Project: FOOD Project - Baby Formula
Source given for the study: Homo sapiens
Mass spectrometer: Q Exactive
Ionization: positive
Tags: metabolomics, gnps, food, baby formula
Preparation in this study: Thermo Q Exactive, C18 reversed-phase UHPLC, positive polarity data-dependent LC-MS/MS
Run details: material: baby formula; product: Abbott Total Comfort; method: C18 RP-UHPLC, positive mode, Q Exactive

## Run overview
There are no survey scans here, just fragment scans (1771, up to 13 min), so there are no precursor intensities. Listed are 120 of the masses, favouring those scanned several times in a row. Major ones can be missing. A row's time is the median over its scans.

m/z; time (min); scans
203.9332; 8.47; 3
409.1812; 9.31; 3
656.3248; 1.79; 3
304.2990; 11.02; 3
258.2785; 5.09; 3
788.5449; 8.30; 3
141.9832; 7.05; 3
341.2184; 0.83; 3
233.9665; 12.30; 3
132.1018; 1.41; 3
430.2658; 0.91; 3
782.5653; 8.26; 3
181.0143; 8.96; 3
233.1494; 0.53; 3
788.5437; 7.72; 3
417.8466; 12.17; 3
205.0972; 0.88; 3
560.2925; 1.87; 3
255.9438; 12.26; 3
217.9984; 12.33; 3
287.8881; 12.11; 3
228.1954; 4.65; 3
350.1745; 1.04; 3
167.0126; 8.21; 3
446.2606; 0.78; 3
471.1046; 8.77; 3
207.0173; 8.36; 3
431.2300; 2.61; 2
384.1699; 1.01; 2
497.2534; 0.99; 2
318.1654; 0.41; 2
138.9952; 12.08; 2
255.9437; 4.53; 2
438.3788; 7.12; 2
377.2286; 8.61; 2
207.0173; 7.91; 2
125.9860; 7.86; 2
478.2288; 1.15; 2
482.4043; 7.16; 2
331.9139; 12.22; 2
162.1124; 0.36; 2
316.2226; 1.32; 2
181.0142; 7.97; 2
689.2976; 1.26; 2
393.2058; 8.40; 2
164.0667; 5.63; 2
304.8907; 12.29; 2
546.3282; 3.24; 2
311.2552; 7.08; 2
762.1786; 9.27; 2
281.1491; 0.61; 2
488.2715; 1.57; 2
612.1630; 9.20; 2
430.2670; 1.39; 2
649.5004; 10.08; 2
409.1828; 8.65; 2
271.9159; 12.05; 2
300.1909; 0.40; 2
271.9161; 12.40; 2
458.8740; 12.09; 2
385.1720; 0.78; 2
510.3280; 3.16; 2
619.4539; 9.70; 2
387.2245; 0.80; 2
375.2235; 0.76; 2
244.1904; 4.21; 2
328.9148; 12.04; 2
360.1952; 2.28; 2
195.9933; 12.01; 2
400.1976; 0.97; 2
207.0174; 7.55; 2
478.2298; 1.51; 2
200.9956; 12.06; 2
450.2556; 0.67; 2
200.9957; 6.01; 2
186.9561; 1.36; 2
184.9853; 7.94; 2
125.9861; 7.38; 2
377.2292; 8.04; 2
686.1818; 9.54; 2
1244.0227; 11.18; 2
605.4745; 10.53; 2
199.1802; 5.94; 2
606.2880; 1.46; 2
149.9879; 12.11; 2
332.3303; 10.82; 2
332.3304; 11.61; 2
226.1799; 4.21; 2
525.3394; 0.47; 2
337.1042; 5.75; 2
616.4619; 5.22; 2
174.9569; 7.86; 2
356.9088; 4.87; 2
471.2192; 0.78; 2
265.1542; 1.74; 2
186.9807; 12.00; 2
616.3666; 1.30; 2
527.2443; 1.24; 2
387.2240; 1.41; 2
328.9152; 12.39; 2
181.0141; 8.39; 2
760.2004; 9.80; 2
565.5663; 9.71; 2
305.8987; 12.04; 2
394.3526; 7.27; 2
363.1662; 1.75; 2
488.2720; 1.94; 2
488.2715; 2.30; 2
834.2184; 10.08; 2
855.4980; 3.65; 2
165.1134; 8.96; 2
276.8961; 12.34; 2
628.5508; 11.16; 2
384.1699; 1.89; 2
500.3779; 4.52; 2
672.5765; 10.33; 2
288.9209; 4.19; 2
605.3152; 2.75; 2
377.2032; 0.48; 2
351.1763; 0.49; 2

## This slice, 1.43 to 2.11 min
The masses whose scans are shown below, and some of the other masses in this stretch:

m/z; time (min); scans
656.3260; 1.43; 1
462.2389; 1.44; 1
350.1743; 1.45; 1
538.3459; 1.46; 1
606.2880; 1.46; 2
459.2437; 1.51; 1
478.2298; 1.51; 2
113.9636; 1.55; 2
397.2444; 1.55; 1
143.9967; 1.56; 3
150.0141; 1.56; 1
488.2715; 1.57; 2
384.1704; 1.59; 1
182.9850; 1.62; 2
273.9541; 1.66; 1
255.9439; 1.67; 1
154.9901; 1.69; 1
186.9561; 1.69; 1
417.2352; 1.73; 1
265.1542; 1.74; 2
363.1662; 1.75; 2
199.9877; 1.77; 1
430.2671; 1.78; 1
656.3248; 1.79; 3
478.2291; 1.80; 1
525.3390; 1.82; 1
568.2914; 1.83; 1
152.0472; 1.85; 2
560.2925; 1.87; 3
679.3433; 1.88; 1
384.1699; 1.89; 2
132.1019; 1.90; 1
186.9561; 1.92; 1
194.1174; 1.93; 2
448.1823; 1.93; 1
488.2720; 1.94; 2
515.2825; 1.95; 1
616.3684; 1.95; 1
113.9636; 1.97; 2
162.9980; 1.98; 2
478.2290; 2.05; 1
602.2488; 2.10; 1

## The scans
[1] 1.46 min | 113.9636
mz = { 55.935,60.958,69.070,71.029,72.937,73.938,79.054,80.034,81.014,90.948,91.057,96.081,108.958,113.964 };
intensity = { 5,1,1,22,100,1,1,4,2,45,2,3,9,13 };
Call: Likely iron adduct ion: FeC2H4NO+.

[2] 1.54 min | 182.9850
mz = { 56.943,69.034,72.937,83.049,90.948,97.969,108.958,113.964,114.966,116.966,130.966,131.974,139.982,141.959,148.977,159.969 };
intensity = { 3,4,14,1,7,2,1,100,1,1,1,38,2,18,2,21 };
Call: Likely inorganic or metal-containing ion.

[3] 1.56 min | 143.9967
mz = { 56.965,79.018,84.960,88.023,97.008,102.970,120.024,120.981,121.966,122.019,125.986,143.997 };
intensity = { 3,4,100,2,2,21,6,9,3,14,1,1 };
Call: Likely inorganic or metal-containing ion.

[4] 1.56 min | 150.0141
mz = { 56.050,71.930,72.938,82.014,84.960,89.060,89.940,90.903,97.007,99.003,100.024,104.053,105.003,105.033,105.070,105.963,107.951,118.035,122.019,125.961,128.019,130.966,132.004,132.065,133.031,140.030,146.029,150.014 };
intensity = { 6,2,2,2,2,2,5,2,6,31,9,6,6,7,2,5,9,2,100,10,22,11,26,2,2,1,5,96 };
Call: Precursor loses H2O to 132.004, CO to 122.019.

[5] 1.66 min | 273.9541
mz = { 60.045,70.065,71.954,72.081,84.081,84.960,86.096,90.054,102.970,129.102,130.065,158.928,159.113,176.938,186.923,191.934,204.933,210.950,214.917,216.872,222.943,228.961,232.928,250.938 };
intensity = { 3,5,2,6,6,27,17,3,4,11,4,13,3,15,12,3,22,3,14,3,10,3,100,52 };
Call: Likely inorganic or metal-containing ion.

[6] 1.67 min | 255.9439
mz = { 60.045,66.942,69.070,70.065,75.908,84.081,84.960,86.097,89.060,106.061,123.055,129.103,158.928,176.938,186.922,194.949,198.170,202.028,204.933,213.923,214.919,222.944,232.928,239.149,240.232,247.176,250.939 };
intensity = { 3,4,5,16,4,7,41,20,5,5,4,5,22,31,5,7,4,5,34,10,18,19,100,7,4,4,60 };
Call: Likely inorganic or metal-containing ion.

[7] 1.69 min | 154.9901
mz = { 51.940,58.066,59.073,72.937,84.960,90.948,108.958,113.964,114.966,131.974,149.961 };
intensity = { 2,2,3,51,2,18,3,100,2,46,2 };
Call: Likely inorganic or metal-containing ion.

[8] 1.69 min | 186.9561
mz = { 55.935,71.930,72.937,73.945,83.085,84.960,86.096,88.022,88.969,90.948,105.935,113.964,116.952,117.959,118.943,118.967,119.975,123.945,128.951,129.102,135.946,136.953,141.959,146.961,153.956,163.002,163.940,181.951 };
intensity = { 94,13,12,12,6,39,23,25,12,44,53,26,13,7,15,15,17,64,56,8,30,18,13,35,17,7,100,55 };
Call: Likely inorganic or metal-containing ion.

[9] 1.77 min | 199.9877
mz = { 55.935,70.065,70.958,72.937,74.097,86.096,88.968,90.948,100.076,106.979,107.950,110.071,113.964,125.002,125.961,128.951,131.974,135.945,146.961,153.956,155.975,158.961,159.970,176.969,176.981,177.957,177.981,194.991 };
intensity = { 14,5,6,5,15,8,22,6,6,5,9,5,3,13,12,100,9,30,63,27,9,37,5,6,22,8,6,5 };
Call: Likely inorganic or metal-containing ion.

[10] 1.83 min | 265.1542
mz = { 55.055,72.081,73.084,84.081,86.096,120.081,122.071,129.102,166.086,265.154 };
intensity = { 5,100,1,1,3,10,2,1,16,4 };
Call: [M+H]+ of C14H20N2O3; probably Valylphenylalanine, CC(C)C(N)C(=O)NC(Cc1ccccc1)C(=O)O or a near isomer. Class: Carboxylic acids and derivatives.
Fragment ions:
- 55.055 C4H7+
- 72.081 C4H10N+
- 120.081 C8H10N+
- 166.086 C9H12NO2+
- 265.154 precursor

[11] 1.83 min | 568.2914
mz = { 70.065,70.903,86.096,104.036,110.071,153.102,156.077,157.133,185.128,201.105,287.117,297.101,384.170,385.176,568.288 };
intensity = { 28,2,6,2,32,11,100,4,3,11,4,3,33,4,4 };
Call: [M+H]+ of C25H41N7O6S; a weak lead is CSCCC(NC(=O)C1CCCN1C(=O)C(CC(C)C)NC(=O)C(C)N)C(=O)NC(Cc1cnc[nH]1)C(=O)O or something close to it. Class: Polypeptides.
Fragment ions:
- 70.065 C4H8N+
- 86.096 C5H12N+
- 110.071 C5H8N3+
- 153.102 C8H13N2O+
- 156.077 C6H10N3O2+
- 157.133 C8H17N2O+
- 201.105 C9H17N2OS+
- 384.170 C16H26N5O4S+
- 568.288 precursor

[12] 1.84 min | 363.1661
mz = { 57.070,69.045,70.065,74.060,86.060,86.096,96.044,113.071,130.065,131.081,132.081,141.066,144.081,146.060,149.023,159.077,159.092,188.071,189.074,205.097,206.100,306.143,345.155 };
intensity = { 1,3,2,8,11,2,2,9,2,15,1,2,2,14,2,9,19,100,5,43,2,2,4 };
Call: [M+H]+ of C17H22N4O5; probably CC(O)C(NC(=O)CN)C(=O)NC(Cc1c[nH]c2ccccc12)C(=O)O or a near isomer. Class: Carboxylic acids and derivatives.
Fragment ions:
- 74.060 C3H8NO+
- 86.060 C4H8NO+
- 113.071 C5H9N2O+
- 131.081 C5H11N2O2+
- 146.060 C9H8NO+
- 159.077 C6H11N2O3+
- 159.092 C10H11N2+
- 188.071 C11H10NO2+
- 205.097 C11H13N2O2+
- 345.155 C17H21N4O4+

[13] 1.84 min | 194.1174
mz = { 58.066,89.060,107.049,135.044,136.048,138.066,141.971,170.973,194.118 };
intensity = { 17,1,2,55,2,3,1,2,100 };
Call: Tentatively (4-carboxyphenyl)methyl-trimethylazanium, C[N+](C)(C)Cc1ccc(C(=O)O)cc1 (C11H16NO2, [M]+).
Fragment ions:
- 58.066 C3H8N+
- 107.049 C7H7O+
- 135.044 C8H7O2+
- 194.118 precursor
Candidates for C11H16NO2 [M]+, with the chance of each:
- (4-carboxyphenyl)methyl-trimethylazanium, C[N+](C)(C)Cc1ccc(C(=O)O)cc1 (0.57)
- (3-carboxyphenyl)methyl-trimethylazanium, C[N+](C)(C)Cc1cccc(C(=O)O)c1 (0.06)
- something else (0.37)

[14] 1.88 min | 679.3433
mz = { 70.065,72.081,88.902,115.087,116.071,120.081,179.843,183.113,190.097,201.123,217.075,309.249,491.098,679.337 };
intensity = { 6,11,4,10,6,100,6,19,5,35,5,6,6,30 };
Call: By mass alone: 120.081 C8H10N+, 116.071 C5H10NO2+, 115.087 C5H11N2O+, 72.081 C4H10N+, 70.065 C4H8N+.

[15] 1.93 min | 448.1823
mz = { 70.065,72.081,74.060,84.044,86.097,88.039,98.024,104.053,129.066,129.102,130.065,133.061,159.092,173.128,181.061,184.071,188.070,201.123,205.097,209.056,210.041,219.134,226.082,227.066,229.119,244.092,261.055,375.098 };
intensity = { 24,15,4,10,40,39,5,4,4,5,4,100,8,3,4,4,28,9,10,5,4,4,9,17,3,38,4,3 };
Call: [M+H]+ of C20H25N5O7; a weak lead is NC(=O)CCC(NC(=O)C(N)CC(=O)O)C(=O)NC(Cc1c[nH]c2ccccc12)C(=O)O or something close to it. Class: Polypeptides.
Fragment ions:
- 70.065 C4H8N+
- 72.081 C4H10N+
- 84.044 C4H6NO+
- 86.097 C5H12N+
- 88.039 C3H6NO2+
- 98.024 C4H4NO2+
- 129.102 C6H13N2O+
- 130.065 C9H8N+
- 133.061 C4H9N2O3+
- 159.092 C10H11N2+
- 181.061 C8H9N2O3+
- 188.070 C11H10NO2+
- 201.123 C9H17N2O3+
- 205.097 C11H13N2O2+
- 209.056 C9H9N2O4+
- 226.082 C9H12N3O4+
- 227.066 C9H11N2O5+
- 244.092 C9H14N3O5+
- 261.055 C17H9O3+

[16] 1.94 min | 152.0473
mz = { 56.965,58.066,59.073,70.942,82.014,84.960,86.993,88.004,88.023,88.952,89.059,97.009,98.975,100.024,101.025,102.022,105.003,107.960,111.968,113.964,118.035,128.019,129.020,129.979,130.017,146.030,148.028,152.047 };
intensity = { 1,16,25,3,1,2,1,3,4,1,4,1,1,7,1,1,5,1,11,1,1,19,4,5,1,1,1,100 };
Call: By mass alone: 89.059 C4H9O2+, 58.066 C3H8N+.

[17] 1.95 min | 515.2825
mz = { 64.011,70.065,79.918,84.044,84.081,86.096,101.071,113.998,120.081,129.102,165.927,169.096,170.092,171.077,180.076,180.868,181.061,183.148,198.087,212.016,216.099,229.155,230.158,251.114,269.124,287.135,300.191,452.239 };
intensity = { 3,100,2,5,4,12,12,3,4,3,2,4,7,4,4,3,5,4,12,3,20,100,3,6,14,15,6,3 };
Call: Ion C22H39N6O8+, likely [M+H]+ of C22H38N6O8; structure open. Class: Polypeptides.
Fragment ions:
- 70.065 C4H8N+
- 84.044 C4H6NO+
- 86.096 C5H12N+
- 101.071 C4H9N2O+
- 170.092 C7H12N3O2+
- 180.076 C8H10N3O2+
- 181.061 C8H9N2O3+
- 198.087 C8H12N3O3+
- 216.099 C8H14N3O4+
- 229.155 C11H21N2O3+
- 287.135 C11H19N4O5+
- 300.191 C14H26N3O4+

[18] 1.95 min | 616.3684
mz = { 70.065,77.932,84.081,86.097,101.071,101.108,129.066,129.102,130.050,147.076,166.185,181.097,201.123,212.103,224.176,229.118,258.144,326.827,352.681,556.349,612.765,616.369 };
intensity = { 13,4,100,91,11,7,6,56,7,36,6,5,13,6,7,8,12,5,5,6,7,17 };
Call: By mass alone: 147.076 C5H11N2O3+, 130.050 C5H8NO3+, 129.102 C6H13N2O+, 129.066 C5H9N2O2+, 101.108 C5H13N2+, 101.071 C4H9N2O+, 86.097 C5H12N+, 84.081 C5H10N+, 70.065 C4H8N+.

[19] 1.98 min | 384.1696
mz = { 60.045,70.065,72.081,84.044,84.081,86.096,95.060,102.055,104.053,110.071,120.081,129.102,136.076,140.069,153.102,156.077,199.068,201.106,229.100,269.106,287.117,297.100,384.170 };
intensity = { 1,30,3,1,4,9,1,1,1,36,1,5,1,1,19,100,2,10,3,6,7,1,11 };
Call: Ion C16H26N5O4S+, likely [M+H]+ of C16H25N5O4S; structure open. Class: Carboxylic acids and derivatives.
Fragment ions:
- 70.065 C4H8N+
- 84.081 C5H10N+
- 86.096 C5H12N+
- 110.071 C5H8N3+
- 129.102 C6H13N2O+
- 153.102 C8H13N2O+
- 156.077 C6H10N3O2+
- 201.106 C9H17N2OS+
- 269.106 C11H17N4O2S+
- 287.117 C11H19N4O3S+
- 384.170 precursor
Candidates for C16H25N5O4S [M+H]+, with the chance of each:
- CSCCC(NC(=O)C1CCCN1)C(=O)NC(Cc1cnc[nH]1)C(=O)O (0.53)
- something else (0.47)

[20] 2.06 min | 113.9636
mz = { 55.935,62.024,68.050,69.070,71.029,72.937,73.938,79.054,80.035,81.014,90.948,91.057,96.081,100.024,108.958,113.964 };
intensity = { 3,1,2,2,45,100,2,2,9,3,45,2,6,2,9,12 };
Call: Likely iron adduct ion: FeC2H4NO+.

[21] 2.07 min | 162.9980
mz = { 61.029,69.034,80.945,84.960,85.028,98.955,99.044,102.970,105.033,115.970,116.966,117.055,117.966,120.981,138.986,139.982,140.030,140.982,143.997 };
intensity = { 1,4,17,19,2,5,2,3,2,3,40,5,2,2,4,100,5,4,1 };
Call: Likely inorganic or metal-containing ion. A better scan would help confirm this.

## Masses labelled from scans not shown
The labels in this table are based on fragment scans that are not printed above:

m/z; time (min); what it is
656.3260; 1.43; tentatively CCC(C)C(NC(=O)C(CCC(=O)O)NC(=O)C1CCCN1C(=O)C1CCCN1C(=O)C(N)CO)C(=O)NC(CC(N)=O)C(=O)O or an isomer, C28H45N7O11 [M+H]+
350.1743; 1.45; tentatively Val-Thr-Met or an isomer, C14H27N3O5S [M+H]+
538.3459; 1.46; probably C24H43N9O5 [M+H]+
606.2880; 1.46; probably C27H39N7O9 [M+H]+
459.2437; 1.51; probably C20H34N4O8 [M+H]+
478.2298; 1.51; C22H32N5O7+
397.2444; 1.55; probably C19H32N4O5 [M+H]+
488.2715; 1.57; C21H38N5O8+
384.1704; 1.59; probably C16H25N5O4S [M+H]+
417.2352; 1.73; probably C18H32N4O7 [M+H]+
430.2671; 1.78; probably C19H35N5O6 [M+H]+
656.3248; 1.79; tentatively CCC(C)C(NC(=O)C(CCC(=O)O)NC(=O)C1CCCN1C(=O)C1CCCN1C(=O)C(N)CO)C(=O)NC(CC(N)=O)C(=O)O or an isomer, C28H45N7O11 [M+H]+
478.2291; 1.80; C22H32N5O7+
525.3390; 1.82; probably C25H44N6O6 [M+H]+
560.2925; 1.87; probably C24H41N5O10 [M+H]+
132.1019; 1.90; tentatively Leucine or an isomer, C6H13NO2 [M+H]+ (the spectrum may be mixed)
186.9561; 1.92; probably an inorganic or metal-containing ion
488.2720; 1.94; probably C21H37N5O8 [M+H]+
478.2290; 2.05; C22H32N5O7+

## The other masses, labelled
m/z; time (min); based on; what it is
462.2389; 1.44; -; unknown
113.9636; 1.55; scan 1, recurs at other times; probably an iron adduct ion (perhaps background, or a peak's tail)
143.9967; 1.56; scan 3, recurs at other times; probably an inorganic or metal-containing ion (perhaps background, or a peak's tail)
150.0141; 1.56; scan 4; unknown
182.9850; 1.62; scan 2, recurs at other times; probably an inorganic or metal-containing ion (perhaps background, or a peak's tail)
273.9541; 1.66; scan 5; probably an inorganic or metal-containing ion
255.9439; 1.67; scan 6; probably an inorganic or metal-containing ion
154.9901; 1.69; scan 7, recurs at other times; probably an inorganic or metal-containing ion (perhaps background, or a peak's tail)
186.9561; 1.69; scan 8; probably an inorganic or metal-containing ion
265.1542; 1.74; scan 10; likely Valylphenylalanine or an isomer, C14H20N2O3 [M+H]+
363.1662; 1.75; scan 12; likely CC(O)C(NC(=O)CN)C(=O)NC(Cc1c[nH]c2ccccc12)C(=O)O or an isomer, C17H22N4O5 [M+H]+
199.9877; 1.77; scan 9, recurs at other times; probably an inorganic or metal-containing ion (perhaps background, or a peak's tail)
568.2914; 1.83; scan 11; tentatively CSCCC(NC(=O)C1CCCN1C(=O)C(CC(C)C)NC(=O)C(C)N)C(=O)NC(Cc1cnc[nH]1)C(=O)O or an isomer, C25H41N7O6S [M+H]+
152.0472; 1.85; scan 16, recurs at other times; unknown (perhaps background, or a peak's tail)
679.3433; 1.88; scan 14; unknown
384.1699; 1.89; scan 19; probably C16H25N5O4S [M+H]+
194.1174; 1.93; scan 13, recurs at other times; tentatively (4-carboxyphenyl)methyl-trimethylazanium, C11H16NO2 [M]+, usually a lab contaminant (perhaps background, or a peak's tail)
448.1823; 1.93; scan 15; tentatively NC(=O)CCC(NC(=O)C(N)CC(=O)O)C(=O)NC(Cc1c[nH]c2ccccc12)C(=O)O or an isomer, C20H25N5O7 [M+H]+
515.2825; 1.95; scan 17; probably C22H38N6O8 [M+H]+
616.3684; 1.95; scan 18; unknown
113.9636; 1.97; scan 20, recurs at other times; probably an iron adduct ion (perhaps background, or a peak's tail)
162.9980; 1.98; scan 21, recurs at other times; probably an inorganic or metal-containing ion (perhaps background, or a peak's tail)
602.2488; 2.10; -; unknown